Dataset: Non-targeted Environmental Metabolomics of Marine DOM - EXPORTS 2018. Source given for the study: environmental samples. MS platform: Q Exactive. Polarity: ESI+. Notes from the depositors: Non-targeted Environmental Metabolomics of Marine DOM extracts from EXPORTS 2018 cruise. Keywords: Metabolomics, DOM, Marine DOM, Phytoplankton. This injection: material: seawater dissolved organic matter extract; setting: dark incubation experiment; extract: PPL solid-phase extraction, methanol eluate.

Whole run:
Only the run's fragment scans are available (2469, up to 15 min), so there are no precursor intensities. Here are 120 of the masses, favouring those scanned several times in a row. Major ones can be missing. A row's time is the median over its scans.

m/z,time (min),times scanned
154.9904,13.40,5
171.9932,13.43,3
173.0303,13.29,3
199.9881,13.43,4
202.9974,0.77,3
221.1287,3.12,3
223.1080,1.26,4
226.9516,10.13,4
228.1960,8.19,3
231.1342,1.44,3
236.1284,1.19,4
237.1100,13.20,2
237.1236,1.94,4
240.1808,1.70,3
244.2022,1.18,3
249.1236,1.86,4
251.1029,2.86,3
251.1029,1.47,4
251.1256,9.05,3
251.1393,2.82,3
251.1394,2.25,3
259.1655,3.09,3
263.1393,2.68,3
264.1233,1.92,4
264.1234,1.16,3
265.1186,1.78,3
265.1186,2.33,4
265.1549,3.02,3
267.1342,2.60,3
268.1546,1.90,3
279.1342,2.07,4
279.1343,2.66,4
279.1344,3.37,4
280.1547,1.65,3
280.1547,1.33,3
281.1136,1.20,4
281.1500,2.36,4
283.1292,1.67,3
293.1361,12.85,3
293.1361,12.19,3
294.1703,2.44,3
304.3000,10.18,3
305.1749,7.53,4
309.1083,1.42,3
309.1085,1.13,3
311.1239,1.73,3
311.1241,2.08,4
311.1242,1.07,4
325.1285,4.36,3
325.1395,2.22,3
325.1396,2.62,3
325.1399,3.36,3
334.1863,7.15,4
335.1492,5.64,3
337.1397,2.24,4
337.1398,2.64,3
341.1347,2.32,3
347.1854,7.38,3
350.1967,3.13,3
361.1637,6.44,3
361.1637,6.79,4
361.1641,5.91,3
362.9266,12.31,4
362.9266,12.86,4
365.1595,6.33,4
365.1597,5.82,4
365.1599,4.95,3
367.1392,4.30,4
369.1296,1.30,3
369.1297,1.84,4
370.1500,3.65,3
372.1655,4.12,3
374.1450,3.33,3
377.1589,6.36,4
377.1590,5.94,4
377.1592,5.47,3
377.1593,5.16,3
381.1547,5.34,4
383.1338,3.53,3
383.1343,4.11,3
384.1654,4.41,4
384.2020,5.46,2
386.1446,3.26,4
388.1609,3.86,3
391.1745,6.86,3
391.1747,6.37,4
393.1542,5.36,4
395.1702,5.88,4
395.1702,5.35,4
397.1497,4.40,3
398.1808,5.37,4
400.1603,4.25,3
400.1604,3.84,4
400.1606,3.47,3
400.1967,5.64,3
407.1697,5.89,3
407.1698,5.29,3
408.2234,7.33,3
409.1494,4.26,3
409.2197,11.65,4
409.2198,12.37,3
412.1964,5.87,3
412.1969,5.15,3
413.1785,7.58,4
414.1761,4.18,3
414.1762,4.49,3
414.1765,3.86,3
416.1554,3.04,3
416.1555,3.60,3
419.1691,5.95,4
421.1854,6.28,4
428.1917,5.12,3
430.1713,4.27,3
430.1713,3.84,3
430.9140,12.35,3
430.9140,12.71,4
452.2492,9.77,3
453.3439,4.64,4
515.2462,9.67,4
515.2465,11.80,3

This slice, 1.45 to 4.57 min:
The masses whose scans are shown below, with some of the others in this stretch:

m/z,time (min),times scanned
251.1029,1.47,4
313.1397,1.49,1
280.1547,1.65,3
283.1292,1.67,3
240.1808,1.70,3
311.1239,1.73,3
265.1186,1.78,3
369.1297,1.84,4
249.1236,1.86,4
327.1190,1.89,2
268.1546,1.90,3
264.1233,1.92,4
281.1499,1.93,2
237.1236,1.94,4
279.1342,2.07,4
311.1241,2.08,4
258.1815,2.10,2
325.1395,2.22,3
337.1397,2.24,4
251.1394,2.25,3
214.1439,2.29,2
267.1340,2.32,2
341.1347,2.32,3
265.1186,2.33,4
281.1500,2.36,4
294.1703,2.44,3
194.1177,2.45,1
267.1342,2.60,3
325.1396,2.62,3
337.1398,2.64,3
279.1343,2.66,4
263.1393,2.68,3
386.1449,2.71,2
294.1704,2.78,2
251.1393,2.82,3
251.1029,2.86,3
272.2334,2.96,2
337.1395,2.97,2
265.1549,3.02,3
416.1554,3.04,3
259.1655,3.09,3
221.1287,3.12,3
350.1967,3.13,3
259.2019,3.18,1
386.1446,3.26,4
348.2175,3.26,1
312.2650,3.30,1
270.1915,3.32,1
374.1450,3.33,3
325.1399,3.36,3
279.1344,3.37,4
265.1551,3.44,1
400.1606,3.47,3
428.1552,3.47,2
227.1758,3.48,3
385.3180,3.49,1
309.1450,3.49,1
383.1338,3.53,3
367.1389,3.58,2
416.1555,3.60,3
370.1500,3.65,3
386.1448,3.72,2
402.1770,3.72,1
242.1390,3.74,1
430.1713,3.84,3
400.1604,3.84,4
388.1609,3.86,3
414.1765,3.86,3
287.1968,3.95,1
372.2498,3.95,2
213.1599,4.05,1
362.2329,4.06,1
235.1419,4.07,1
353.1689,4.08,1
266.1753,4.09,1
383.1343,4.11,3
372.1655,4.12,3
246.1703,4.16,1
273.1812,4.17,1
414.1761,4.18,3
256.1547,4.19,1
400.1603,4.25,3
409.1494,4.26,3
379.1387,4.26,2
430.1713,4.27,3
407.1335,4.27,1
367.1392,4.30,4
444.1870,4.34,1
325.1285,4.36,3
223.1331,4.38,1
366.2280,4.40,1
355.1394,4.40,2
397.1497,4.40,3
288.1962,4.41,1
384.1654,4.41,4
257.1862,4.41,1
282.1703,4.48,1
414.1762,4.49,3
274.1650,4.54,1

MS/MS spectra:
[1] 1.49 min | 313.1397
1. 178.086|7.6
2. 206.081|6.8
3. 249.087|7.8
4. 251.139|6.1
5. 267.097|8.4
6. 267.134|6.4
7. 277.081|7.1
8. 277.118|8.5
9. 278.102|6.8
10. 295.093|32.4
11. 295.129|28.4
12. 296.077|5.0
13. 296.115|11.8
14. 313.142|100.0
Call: Mass differences fit H2O to 295.129, H2O + NH3 to 278.102, 2 H2O to 277.118, C2H6O to 267.097.

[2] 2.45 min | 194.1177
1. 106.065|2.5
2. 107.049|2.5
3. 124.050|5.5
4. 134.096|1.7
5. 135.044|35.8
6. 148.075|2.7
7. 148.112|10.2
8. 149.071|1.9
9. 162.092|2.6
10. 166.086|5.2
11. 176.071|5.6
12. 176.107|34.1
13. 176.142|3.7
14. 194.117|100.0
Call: Likely formula C11H15NO2 ([M+H]+, ion C11H16NO2+). Estimated probability 0.80.
Possible structures for C11H15NO2 [M+H]+ (probability):
  0.13 2-phenyl-2-(propylamino)acetic acid, CCCNC(C(=O)O)c1ccccc1
  0.07 2-phenyl-2-(trimethylazaniumyl)acetate, C[N+](C)(C)C(C(=O)[O-])c1ccccc1
  0.80 none of these
Fragment ions:
  106.065: C7H8N+ (loss of C4H8O2)
  107.049: C7H7O+ (loss of C4H9NO)
  134.096: C9H12N+ (loss of C2H4O2)
  135.044: C8H7O2+ (loss of C3H9N)
  148.075: C9H10NO+ (loss of C2H6O)
  148.112: C10H14N+ (loss of CH2O2)
  162.092: C10H12NO+ (loss of CH4O)
  166.086: C9H12NO2+ (loss of C2H4)
  176.107: C11H14NO+ (loss of H2O)
  194.117: C11H16NO2+ (precursor)

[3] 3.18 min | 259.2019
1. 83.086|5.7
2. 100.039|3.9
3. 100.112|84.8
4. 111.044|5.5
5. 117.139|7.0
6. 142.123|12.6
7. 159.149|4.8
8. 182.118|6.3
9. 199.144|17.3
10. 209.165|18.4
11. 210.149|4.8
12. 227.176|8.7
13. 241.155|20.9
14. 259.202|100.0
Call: Tentatively 7-(6-aminohexylamino)-7-oxoheptanoic acid, NCCCCCCNC(=O)CCCCCC(=O)O or a related isomer (C13H26N2O3, [M+H]+). Estimated probability 0.52. Likely class: Fatty Acyls.
Possible structures for C13H26N2O3 [M+H]+ (probability):
  0.35 7-(6-aminohexylamino)-7-oxoheptanoic acid, NCCCCCCNC(=O)CCCCCC(=O)O
  0.04 methyl 6-(6-aminohexylamino)-6-oxohexanoate, COC(=O)CCCCC(=O)NCCCCCCN
  0.61 none of these
Fragment ions:
  83.086: C6H11+ (loss of C7H16N2O3)
  100.039: C4H6NO2+ (loss of C9H21NO)
  100.112: C6H14N+ (loss of C7H13NO3)
  111.044: C6H7O2+
  117.139: C6H17N2+ (loss of C7H10O3)
  142.123: C8H16NO+ (loss of C5H11NO2)
  159.149: C8H19N2O+ (loss of C5H8O2)
  182.118: C10H16NO2+
  199.144: C10H19N2O2+ (loss of C3H8O)
  209.165: C12H21N2O+
  210.149: C12H20NO2+
  227.176: C12H23N2O2+ (loss of CH4O)
  259.202: C13H27N2O3+ (precursor)

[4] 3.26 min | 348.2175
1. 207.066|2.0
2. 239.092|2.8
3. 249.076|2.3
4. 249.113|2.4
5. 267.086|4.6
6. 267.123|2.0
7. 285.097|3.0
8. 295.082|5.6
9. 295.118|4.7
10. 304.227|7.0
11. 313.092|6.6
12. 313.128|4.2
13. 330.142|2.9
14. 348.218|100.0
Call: Tentative composition C20H30NO4+.

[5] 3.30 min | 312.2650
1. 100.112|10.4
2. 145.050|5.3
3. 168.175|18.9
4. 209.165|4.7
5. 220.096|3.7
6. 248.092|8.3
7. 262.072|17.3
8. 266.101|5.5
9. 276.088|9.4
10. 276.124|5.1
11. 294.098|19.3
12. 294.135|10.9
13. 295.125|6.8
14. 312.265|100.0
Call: Composition C17H34N3O2+; not identified further. A better scan would help confirm this.

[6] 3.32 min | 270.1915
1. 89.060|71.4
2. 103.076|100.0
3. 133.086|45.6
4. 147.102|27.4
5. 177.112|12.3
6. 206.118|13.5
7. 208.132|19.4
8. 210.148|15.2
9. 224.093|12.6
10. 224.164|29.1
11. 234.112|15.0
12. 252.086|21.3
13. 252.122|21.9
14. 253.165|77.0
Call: [M+NH4]+ of C11H24O6; best candidate, uncertain: 2,5,8,11,14-Pentaoxahexadecan-16-ol, COCCOCCOCCOCCOCCO. Estimated probability 0.64.
Possible structures for C11H24O6 [M+NH4]+ (probability):
  0.64 2,5,8,11,14-Pentaoxahexadecan-16-ol, COCCOCCOCCOCCOCCO
  0.36 none of these
Fragment ions:
  89.060: C4H9O2+
  103.076: C5H11O2+
  133.086: C6H13O3+
  147.102: C7H15O3+
  177.112: C8H17O4+
  253.165: C11H25O6+ (loss of NH3)

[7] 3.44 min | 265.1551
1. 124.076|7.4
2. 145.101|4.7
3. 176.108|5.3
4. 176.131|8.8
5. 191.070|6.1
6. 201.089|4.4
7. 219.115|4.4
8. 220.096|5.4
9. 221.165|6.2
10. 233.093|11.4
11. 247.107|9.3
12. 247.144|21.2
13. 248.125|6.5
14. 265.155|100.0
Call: Tentative composition C14H21N2O3+. Estimated probability 0.72.
Fragment ions:
  124.076: C7H10NO+ (loss of C7H11NO2)
  145.101: C11H13+ (loss of C3H8N2O3)
  176.108: C11H14NO+ (loss of C3H7NO2)
  176.131: C11H16N2+•
  191.070: C11H11O3+ (loss of C3H10N2)
  220.096: C12H14NO3+ (loss of C2H7N)
  221.165: C13H21N2O+ (loss of CO2)
  247.144: C14H19N2O2+ (loss of H2O)
  265.155: C14H21N2O3+ (precursor)

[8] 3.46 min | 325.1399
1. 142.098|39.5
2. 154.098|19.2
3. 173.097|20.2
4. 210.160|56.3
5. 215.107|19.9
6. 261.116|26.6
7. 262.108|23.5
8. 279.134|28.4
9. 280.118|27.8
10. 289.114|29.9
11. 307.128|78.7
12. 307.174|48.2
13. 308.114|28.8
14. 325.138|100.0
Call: Mass differences fit NH3 to 308.114, CH3NO to 280.118, CH2O2 to 279.134. By mass alone: 154.098 C7H12N3O+, 142.098 C6H12N3O+.

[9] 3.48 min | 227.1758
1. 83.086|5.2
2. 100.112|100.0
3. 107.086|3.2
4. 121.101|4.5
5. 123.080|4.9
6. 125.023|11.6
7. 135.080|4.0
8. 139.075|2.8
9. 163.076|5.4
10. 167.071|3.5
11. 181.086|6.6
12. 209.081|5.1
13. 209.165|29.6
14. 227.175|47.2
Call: Likely formula C12H22N2O2 ([M+H]+, ion C12H23N2O2+). Estimated probability 0.73.
Fragment ions:
  83.086: C6H11+ (loss of C6H12N2O2)
  100.112: C6H14N+ (loss of C6H9NO2)
  121.101: C9H13+ (loss of C3H10N2O2)
  209.165: C12H21N2O+ (loss of H2O)
  227.175: C12H23N2O2+ (precursor)

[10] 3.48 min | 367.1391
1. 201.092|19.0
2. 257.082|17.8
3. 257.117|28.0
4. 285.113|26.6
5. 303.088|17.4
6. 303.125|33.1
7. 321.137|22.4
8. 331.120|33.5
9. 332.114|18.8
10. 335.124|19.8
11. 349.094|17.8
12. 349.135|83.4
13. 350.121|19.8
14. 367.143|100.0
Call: Unassigned.

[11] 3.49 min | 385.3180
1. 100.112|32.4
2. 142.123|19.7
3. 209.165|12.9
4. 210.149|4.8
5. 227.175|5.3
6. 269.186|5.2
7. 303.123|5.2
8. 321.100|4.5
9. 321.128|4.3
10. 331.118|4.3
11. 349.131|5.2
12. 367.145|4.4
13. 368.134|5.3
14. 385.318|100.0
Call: Tentative composition C20H41N4O3+. Estimated probability 0.56.
Fragment ions:
  100.112: C6H14N+
  142.123: C8H16NO+
  209.165: C12H21N2O+ (loss of C8H20N2O2)
  210.149: C12H20NO2+ (loss of C8H21N3O)
  227.175: C12H23N2O2+ (loss of C8H18N2O)
  269.186: C14H25N2O3+ (loss of C6H16N2)
  385.318: C20H41N4O3+ (precursor)

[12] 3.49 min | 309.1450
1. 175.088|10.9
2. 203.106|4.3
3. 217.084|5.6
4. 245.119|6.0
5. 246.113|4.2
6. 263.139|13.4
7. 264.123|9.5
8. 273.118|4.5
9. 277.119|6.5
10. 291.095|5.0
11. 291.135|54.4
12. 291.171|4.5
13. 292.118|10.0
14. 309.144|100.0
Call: Tentative composition C15H21N2O5+. Estimated probability 0.81.
Fragment ions:
  246.113: C14H16NO3+ (loss of CH5NO2)
  263.139: C14H19N2O3+ (loss of CH2O2)
  264.123: C14H18NO4+ (loss of CH3NO)
  277.119: C14H17N2O4+ (loss of CH4O)
  291.135: C15H19N2O4+ (loss of H2O)
  292.118: C15H18NO5+ (loss of NH3)
  309.144: C15H21N2O5+ (precursor)

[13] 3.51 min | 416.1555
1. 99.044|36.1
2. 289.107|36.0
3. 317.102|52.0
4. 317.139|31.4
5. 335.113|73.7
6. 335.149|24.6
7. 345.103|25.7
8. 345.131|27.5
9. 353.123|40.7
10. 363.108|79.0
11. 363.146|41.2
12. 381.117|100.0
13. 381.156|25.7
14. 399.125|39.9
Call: Likely formula C18H22O10 ([M+NH4]+, ion C18H26NO10+). Estimated probability 0.99.
Fragment ions:
  99.044: C5H7O2+
  289.107: C16H17O5+
  317.102: C17H17O6+
  335.113: C17H19O7+
  353.123: C17H21O8+ (loss of CH5NO2)
  363.108: C18H19O8+ (loss of 2 H2O + NH3)

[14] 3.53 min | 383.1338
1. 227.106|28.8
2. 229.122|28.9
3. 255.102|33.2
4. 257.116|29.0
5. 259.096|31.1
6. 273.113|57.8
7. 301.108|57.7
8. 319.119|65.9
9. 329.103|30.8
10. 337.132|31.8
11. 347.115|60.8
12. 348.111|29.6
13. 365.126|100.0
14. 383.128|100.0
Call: Mass differences fit 3 H2O to 329.103.

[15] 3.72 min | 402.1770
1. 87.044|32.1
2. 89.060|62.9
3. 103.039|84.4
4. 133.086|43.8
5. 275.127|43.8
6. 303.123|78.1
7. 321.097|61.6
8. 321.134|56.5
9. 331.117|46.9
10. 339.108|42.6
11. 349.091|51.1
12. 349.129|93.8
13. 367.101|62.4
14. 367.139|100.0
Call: Likely metal adduct ion. Estimated probability 0.85.

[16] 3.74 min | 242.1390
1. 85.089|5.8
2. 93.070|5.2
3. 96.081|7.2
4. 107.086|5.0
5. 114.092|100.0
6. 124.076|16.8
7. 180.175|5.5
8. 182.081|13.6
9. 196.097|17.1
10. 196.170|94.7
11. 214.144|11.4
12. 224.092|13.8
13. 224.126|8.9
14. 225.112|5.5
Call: Tentative composition C12H20NO4+. Estimated probability 0.83.
Fragment ions:
  93.070: C7H9+ (loss of C5H11NO4)
  96.081: C6H10N+ (loss of C6H10O4)
  107.086: C8H11+ (loss of C4H9NO4)
  114.092: C6H12NO+ (loss of C6H8O3)
  124.076: C7H10NO+ (loss of C5H10O3)
  182.081: C9H12NO3+ (loss of C3H8O)
  196.097: C10H14NO3+ (loss of C2H6O)
  214.144: C11H20NO3+ (loss of CO)
  225.112: C12H17O4+ (loss of NH3)

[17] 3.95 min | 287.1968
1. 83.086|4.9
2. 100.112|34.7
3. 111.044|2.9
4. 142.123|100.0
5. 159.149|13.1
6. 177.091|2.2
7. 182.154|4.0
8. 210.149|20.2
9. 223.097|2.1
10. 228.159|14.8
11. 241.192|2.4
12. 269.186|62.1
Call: Likely formula C14H26N2O4 ([M+H]+, ion C14H27N2O4+). Estimated probability 0.95. Likely class: Fatty Acyls.
Possible structures for C14H26N2O4 [M+H]+ (probability):
  0.17 CC(=O)NCCCCCCNC(=O)CCCCC(=O)O (in silico)
  0.83 none of these
Fragment ions:
  83.086: C6H11+
  100.112: C6H14N+ (loss of C8H13NO4)
  142.123: C8H16NO+ (loss of C6H11NO3)
  159.149: C8H19N2O+ (loss of C6H8O3)
  182.154: C11H20NO+ (loss of C3H7NO3)
  210.149: C12H20NO2+ (loss of C2H7NO2)
  228.159: C12H22NO3+ (loss of C2H5NO)
  269.186: C14H25N2O3+ (loss of H2O)

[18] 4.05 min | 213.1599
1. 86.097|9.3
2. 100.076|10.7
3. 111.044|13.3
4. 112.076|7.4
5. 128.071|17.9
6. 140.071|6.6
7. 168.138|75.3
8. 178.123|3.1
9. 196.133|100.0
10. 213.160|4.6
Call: Composition C11H21N2O2+; not identified further. Estimated probability 1.00.
Fragment ions:
  86.097: C5H12N+ (loss of C6H9NO2)
  100.076: C5H10NO+ (loss of C6H11NO)
  111.044: C6H7O2+ (loss of C5H14N2)
  112.076: C6H10NO+ (loss of C5H11NO)
  128.071: C6H10NO2+ (loss of C5H11N)
  140.071: C7H10NO2+ (loss of C4H11N)
  168.138: C10H18NO+ (loss of CH3NO)
  196.133: C11H18NO2+ (loss of NH3)
  213.160: C11H21N2O2+ (precursor)

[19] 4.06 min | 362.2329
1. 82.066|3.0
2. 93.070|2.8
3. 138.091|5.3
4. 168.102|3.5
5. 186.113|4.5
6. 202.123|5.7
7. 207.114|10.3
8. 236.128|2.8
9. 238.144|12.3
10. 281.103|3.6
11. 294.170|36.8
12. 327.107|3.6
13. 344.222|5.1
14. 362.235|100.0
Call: Likely formula C21H31NO4 ([M+H]+, ion C21H32NO4+). Estimated probability 0.80.
Fragment ions:
  82.066: C5H8N+
  93.070: C7H9+
  138.091: C8H12NO+
  168.102: C9H14NO2+ (loss of C12H18O2)
  186.113: C9H16NO3+ (loss of C12H16O)
  202.123: C13H16NO+ (loss of C8H16O3)
  236.128: C13H18NO3+ (loss of C8H14O)
  238.144: C13H20NO3+ (loss of C8H12O)
  294.170: C16H24NO4+ (loss of C5H8)
  344.222: C21H30NO3+ (loss of H2O)
  362.235: C21H32NO4+ (precursor)

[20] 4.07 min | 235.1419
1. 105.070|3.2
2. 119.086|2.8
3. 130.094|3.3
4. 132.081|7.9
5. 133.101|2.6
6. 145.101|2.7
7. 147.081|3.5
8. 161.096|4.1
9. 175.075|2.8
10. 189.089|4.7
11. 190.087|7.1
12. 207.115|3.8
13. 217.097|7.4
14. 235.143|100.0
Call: Composition C11H20N2NaO2+; not identified further. Another ion of the same compound would help confirm this. Estimated probability 0.98.
Fragment ions:
  105.070: C8H9+
  119.086: C9H11+
  132.081: C9H10N+
  133.101: C10H13+
  145.101: C11H13+
  147.081: C10H11O+
  161.096: C11H13O+
  189.089: C10H14NaO2+ (loss of CH6N2)
  235.143: C11H20N2NaO2+ (precursor)

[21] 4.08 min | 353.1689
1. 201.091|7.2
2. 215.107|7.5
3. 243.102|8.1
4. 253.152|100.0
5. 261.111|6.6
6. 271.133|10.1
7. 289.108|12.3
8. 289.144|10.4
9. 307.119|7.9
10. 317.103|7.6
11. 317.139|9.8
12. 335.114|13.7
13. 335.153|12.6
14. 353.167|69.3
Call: Tentative composition C15H26N2NaO6+. Estimated probability 0.70.
Fragment ions:
  201.091: C13H13O2+
  215.107: C14H15O2+
  253.152: C11H22N2NaO3+ (loss of C4H4O3)
  261.111: C15H17O4+
  353.167: C15H26N2NaO6+ (precursor)

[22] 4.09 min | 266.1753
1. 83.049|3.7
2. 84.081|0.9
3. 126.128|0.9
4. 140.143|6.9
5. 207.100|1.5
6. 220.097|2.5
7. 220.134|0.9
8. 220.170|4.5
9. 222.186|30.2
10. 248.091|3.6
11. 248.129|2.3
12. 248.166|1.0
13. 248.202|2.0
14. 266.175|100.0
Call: Composition C15H24NO3+; not identified further. Estimated probability 0.99.
Fragment ions:
  83.049: C5H7O+ (loss of C10H17NO2)
  140.143: C9H18N+ (loss of C6H6O3)
  220.170: C14H22NO+ (loss of CH2O2)
  222.186: C14H24NO+ (loss of CO2)
  266.175: C15H24NO3+ (precursor)

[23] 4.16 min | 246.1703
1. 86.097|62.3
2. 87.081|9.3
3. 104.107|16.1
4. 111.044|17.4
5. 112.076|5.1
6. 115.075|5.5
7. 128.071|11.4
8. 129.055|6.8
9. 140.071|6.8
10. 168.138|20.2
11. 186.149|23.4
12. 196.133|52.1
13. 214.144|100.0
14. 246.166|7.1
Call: Composition C12H24NO4+; not identified further. Estimated probability 1.00.
Fragment ions:
  86.097: C5H12N+ (loss of C7H12O4)
  87.081: C5H11O+ (loss of C7H13NO3)
  104.107: C5H14NO+ (loss of C7H10O3)
  111.044: C6H7O2+
  112.076: C6H10NO+ (loss of C6H14O3)
  115.075: C6H11O2+ (loss of C6H13NO2)
  128.071: C6H10NO2+ (loss of C6H14O2)
  129.055: C6H9O3+ (loss of C6H15NO)
  168.138: C10H18NO+ (loss of C2H6O3)
  186.149: C10H20NO2+ (loss of C2H4O2)
  196.133: C11H18NO2+
  214.144: C11H20NO3+ (loss of CH4O)

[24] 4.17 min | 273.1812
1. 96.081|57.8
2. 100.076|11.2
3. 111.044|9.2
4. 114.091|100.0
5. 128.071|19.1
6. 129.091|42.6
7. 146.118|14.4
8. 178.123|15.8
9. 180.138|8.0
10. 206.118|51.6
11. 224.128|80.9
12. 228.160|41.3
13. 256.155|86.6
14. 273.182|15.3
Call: Likely formula C13H24N2O4 ([M+H]+, ion C13H25N2O4+). Estimated probability 0.97. Likely class: Fatty Acyls.
Possible structures for C13H24N2O4 [M+H]+ (probability):
  0.19 COC(=O)CCCCCNC(=O)CCCCC(N)=O (in silico)
  0.81 none of these
Fragment ions:
  96.081: C6H10N+ (loss of C7H15NO4)
  100.076: C5H10NO+ (loss of C8H15NO3)
  111.044: C6H7O2+ (loss of C7H18N2O2)
  114.091: C6H12NO+ (loss of C7H13NO3)
  128.071: C6H10NO2+ (loss of C7H15NO2)
  129.091: C7H13O2+ (loss of C6H12N2O2)
  146.118: C7H16NO2+ (loss of C6H9NO2)
  178.123: C11H16NO+
  180.138: C11H18NO+ (loss of C2H7NO3)
  206.118: C12H16NO2+
  224.128: C12H18NO3+
  228.160: C12H22NO3+ (loss of CH3NO)
  256.155: C13H22NO4+ (loss of NH3)
  273.182: C13H25N2O4+ (precursor)

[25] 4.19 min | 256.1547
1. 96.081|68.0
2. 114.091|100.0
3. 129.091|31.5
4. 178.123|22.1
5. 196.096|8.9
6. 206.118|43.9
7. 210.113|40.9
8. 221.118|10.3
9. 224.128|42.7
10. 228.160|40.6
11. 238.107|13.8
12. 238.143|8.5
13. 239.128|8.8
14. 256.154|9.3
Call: Elutes with scan 24, and together they fit one molecule, C13H24N2O4, as [M+H]+ there and [M+H-NH3]+ here. So this ion is probably C13H22NO4+.
Fragment ions:
  96.081: C6H10N+ (loss of C7H12O4)
  114.091: C6H12NO+ (loss of C7H10O3)
  129.091: C7H13O2+ (loss of C6H9NO2)
  178.123: C11H16NO+ (loss of C2H6O3)
  196.096: C10H14NO3+ (loss of C3H8O)
  206.118: C12H16NO2+
  210.113: C11H16NO3+ (loss of C2H6O)
  221.118: C13H17O3+ (loss of H2O + NH3)
  224.128: C12H18NO3+ (loss of CH4O)
  228.160: C12H22NO3+ (loss of CO)
  238.143: C13H20NO3+ (loss of H2O)
  239.128: C13H19O4+ (loss of NH3)
  256.154: C13H22NO4+ (precursor)

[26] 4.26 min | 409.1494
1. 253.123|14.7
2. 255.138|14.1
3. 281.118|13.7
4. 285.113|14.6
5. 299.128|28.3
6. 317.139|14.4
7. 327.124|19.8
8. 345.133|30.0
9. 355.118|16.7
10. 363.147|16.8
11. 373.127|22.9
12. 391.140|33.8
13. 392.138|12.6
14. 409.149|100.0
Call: Composition C20H25O9+; not identified further. Estimated probability 1.00.
Fragment ions:
  253.123: C17H17O2+ (loss of C3H8O7)
  255.138: C17H19O2+ (loss of C3H6O7)
  281.118: C18H17O3+
  285.113: C17H17O4+ (loss of C3H8O5)
  299.128: C18H19O4+ (loss of C2H6O5)
  317.139: C18H21O5+ (loss of C2H4O4)
  327.124: C19H19O5+
  345.133: C19H21O6+ (loss of CH2O2 + H2O)
  355.118: C20H19O6+ (loss of 3 H2O)
  391.140: C20H23O8+ (loss of H2O)
  409.149: C20H25O9+ (precursor)

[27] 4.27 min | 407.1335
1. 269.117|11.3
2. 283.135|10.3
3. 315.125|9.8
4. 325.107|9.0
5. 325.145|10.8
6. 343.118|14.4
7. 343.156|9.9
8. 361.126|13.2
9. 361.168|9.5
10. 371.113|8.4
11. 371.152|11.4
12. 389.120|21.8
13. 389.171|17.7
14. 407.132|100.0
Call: Tentative composition C20H23O9+. Another ion of the same compound would help confirm this. Estimated probability 0.74.
Fragment ions:
  269.117: C17H17O3+ (loss of C3H6O6)
  325.107: C19H17O5+
  343.118: C19H19O6+ (loss of CH2O2 + H2O)
  371.113: C20H19O7+ (loss of 2 H2O)
  407.132: C20H23O9+ (precursor)

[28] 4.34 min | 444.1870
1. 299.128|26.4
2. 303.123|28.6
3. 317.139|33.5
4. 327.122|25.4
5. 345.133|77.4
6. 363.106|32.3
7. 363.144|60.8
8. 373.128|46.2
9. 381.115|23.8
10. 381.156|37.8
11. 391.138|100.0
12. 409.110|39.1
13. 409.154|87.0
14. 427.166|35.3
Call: Likely formula C20H26O10 ([M+NH4]+, ion C20H30NO10+). Estimated probability 0.95.
Fragment ions:
  299.128: C18H19O4+
  303.123: C17H19O5+
  317.139: C18H21O5+
  345.133: C19H21O6+
  363.144: C19H23O7+
  373.128: C20H21O7+
  391.138: C20H23O8+ (loss of 2 H2O + NH3)

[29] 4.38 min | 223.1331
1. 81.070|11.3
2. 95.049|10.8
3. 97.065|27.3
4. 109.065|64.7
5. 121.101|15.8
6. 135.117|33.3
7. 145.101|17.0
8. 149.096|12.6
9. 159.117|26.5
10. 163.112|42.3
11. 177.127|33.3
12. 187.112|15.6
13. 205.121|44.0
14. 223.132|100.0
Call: Mass differences fit 2 H2O to 187.112, CH2O2 to 177.127, C2H4O2 to 163.112, CH2O2 + H2O to 159.117. By mass alone: 163.112 C11H15O+, 159.117 C12H15+, 149.096 C10H13O+, 145.101 C11H13+, 135.117 C10H15+, 121.101 C9H13+, 109.065 C7H9O+, 97.065 C6H9O+, 95.049 C6H7O+, 81.070 C6H9+.

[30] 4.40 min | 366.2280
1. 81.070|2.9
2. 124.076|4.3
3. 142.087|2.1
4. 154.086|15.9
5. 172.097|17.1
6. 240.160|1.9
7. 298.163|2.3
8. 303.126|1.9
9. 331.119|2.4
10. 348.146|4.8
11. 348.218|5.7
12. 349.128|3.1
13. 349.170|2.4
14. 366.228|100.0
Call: Composition C20H32NO5+; not identified further. Estimated probability 0.91.
Fragment ions:
  81.070: C6H9+
  124.076: C7H10NO+
  142.087: C7H12NO2+
  154.086: C8H12NO2+
  172.097: C8H14NO3+ (loss of C12H18O2)
  240.160: C13H22NO3+ (loss of C7H10O2)
  366.228: C20H32NO5+ (precursor)

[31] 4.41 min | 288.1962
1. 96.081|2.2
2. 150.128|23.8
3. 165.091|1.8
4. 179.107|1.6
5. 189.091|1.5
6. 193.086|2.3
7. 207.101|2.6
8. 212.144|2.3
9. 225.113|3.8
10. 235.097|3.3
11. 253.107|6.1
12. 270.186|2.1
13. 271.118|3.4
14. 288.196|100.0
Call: Composition C18H26NO2+; not identified further. Estimated probability 0.91.
Fragment ions:
  96.081: C6H10N+ (loss of C12H16O2)
  150.128: C10H16N+ (loss of C8H10O2)
  165.091: C10H13O2+ (loss of C8H13N)
  179.107: C11H15O2+ (loss of C7H11N)
  189.091: C12H13O2+ (loss of C6H13N)
  212.144: C15H18N+ (loss of C3H8O2)
  270.186: C18H24NO+ (loss of H2O)
  288.196: C18H26NO2+ (precursor)

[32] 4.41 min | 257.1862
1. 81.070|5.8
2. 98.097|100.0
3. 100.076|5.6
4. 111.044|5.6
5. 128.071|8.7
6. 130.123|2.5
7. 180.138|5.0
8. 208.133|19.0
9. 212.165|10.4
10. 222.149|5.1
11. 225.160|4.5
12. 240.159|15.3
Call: Likely formula C13H24N2O3 ([M+H]+, ion C13H25N2O3+). Estimated probability 0.89.
Fragment ions:
  81.070: C6H9+ (loss of C7H16N2O3)
  98.097: C6H12N+ (loss of C7H13NO3)
  100.076: C5H10NO+ (loss of C8H15NO2)
  111.044: C6H7O2+ (loss of C7H18N2O)
  128.071: C6H10NO2+ (loss of C7H15NO)
  180.138: C11H18NO+ (loss of C2H7NO2)
  208.133: C12H18NO2+
  212.165: C12H22NO2+ (loss of CH3NO)
  222.149: C13H20NO2+ (loss of H2O + NH3)
  225.160: C12H21N2O2+ (loss of CH4O)
  240.159: C13H22NO3+ (loss of NH3)

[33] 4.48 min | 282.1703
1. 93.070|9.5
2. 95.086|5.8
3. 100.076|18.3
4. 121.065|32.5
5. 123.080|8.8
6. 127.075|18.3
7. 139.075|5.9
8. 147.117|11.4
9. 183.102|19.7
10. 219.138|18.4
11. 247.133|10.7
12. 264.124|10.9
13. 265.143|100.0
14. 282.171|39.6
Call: Composition C15H24NO4+; not identified further. Estimated probability 1.00.
Fragment ions:
  93.070: C7H9+ (loss of C8H15NO4)
  95.086: C7H11+ (loss of C8H13NO4)
  100.076: C5H10NO+ (loss of C10H14O3)
  121.065: C8H9O+ (loss of C7H15NO3)
  127.075: C7H11O2+ (loss of C8H13NO2)
  139.075: C8H11O2+ (loss of C7H13NO2)
  147.117: C11H15+ (loss of C4H9NO4)
  183.102: C10H15O3+ (loss of C5H9NO)
  219.138: C14H19O2+ (loss of CH5NO2)
  247.133: C15H19O3+ (loss of H2O + NH3)
  265.143: C15H21O4+ (loss of NH3)
  282.171: C15H24NO4+ (precursor)

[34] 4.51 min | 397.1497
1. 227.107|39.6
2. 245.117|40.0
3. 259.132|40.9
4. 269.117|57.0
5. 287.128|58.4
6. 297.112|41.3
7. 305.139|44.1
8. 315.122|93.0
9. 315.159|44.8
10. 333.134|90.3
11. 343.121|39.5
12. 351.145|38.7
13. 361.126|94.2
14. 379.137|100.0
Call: Likely formula C19H24O9 ([M+H]+, ion C19H25O9+). Estimated probability 0.94.
Fragment ions:
  227.107: C15H15O2+ (loss of C4H10O7)
  245.117: C15H17O3+ (loss of C4H8O6)
  259.132: C16H19O3+ (loss of C3H6O6)
  269.117: C17H17O3+
  287.128: C17H19O4+ (loss of C2H6O5)
  297.112: C18H17O4+
  305.139: C17H21O5+ (loss of C2H4O4)
  315.122: C18H19O5+
  333.134: C18H21O6+ (loss of CH2O2 + H2O)
  351.145: C18H23O7+ (loss of CH2O2)

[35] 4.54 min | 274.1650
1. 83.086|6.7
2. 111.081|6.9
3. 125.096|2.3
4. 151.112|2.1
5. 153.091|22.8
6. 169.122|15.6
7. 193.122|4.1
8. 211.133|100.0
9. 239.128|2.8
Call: Composition C13H24NO5+; not identified further. Estimated probability 1.00.
Fragment ions:
  83.086: C6H11+ (loss of C7H13NO5)
  111.081: C7H11O+ (loss of C6H13NO4)
  153.091: C9H13O2+ (loss of C4H11NO3)
  169.122: C10H17O2+ (loss of C3H7NO3)
  193.122: C12H17O2+
  211.133: C12H19O3+ (loss of CH5NO2)

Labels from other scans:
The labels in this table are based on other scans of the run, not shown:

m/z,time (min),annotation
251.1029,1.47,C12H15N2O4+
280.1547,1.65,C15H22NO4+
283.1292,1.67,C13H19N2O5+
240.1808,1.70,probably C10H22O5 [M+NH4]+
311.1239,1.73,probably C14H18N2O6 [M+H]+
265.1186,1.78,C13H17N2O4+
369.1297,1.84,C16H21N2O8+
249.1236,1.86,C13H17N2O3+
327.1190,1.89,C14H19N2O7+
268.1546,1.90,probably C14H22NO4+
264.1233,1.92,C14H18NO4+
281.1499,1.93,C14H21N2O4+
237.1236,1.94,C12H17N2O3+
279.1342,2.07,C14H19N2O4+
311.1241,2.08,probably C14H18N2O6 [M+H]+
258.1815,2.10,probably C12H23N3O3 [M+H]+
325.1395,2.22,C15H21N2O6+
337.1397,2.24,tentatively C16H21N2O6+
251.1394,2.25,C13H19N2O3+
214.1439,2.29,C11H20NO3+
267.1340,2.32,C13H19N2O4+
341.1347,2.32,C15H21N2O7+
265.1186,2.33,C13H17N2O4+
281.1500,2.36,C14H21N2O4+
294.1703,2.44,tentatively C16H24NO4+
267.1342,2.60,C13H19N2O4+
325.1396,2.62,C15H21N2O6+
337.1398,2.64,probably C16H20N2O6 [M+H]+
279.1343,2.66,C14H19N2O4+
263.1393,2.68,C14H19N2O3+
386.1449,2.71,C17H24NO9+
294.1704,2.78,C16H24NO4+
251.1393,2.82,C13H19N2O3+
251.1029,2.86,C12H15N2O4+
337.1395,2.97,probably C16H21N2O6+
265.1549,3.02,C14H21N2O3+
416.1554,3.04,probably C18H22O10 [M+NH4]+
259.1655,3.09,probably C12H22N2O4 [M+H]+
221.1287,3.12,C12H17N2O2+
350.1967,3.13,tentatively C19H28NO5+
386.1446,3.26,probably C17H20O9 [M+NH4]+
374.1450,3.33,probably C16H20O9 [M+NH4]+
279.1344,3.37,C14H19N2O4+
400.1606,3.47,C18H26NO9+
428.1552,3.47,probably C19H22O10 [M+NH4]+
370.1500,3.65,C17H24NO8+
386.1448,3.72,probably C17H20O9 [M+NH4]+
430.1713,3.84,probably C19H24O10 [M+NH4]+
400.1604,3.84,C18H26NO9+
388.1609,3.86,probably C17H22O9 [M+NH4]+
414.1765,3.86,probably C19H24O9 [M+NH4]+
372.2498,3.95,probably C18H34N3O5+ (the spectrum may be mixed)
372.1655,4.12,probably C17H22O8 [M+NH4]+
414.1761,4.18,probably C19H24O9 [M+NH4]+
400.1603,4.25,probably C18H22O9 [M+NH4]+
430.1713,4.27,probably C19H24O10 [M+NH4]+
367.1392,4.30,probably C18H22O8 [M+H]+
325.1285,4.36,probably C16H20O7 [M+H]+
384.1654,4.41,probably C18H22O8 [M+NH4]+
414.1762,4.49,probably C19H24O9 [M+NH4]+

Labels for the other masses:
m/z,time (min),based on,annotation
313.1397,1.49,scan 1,unknown
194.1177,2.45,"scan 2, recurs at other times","probably C11H15NO2 [M+H]+ (perhaps background, or a peak's tail)"
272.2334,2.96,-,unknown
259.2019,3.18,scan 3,"tentatively 7-(6-aminohexylamino)-7-oxoheptanoic acid or an isomer, C13H26N2O3 [M+H]+, usually a lab contaminant"
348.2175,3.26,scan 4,tentatively C20H30NO4+
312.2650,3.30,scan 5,probably C17H34N3O2+
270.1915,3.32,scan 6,"tentatively 2,5,8,11,14-Pentaoxahexadecan-16-ol, C11H24O6 [M+NH4]+, usually a lab contaminant"
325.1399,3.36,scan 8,unknown
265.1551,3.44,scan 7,tentatively C14H21N2O3+
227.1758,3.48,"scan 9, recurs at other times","probably C12H22N2O2 [M+H]+ (perhaps background, or a peak's tail)"
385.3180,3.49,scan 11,tentatively C20H41N4O3+
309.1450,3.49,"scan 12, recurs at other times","tentatively C15H21N2O5+ (perhaps background, or a peak's tail)"
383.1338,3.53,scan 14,unknown
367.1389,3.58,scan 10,unknown
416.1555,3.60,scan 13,probably C18H22O10 [M+NH4]+
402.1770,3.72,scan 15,probably a metal adduct ion
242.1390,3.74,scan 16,tentatively C12H20NO4+
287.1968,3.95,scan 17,probably C14H26N2O4 [M+H]+
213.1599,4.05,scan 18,C11H21N2O2+
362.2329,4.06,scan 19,probably C21H31NO4 [M+H]+
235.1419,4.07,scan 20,probably C11H20N2NaO2+
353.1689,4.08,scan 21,tentatively C15H26N2NaO6+
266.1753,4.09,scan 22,C15H24NO3+
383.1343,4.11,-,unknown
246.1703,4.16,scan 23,C12H24NO4+
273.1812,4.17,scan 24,probably C13H24N2O4 [M+H]+
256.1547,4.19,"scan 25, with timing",probably [M+H-NH3]+ of the molecule that gives 273.1812 (C13H24N2O4)
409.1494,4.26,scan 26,C20H25O9+
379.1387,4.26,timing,probably [M+H-H2O]+ of the molecule that gives 414.1761 (C19H24O9)
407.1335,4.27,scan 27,tentatively C20H23O9+
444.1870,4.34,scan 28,probably C20H26O10 [M+NH4]+
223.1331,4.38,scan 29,unknown
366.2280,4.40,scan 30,C20H32NO5+
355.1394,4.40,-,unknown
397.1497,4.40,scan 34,probably C19H24O9 [M+H]+
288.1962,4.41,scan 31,C18H26NO2+
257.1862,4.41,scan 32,probably C13H24N2O3 [M+H]+
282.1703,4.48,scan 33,C15H24NO4+
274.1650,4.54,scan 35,C13H24NO5+

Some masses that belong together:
- At 4.17 min, 2 masses probably come from one molecule, C13H24N2O4: 273.1812 [M+H]+ and 256.1547 [M+H-NH3]+.
- At 4.18 min, 2 masses probably come from one molecule, C19H24O9: 414.1761 [M+NH4]+ and 379.1387 [M+H-H2O]+.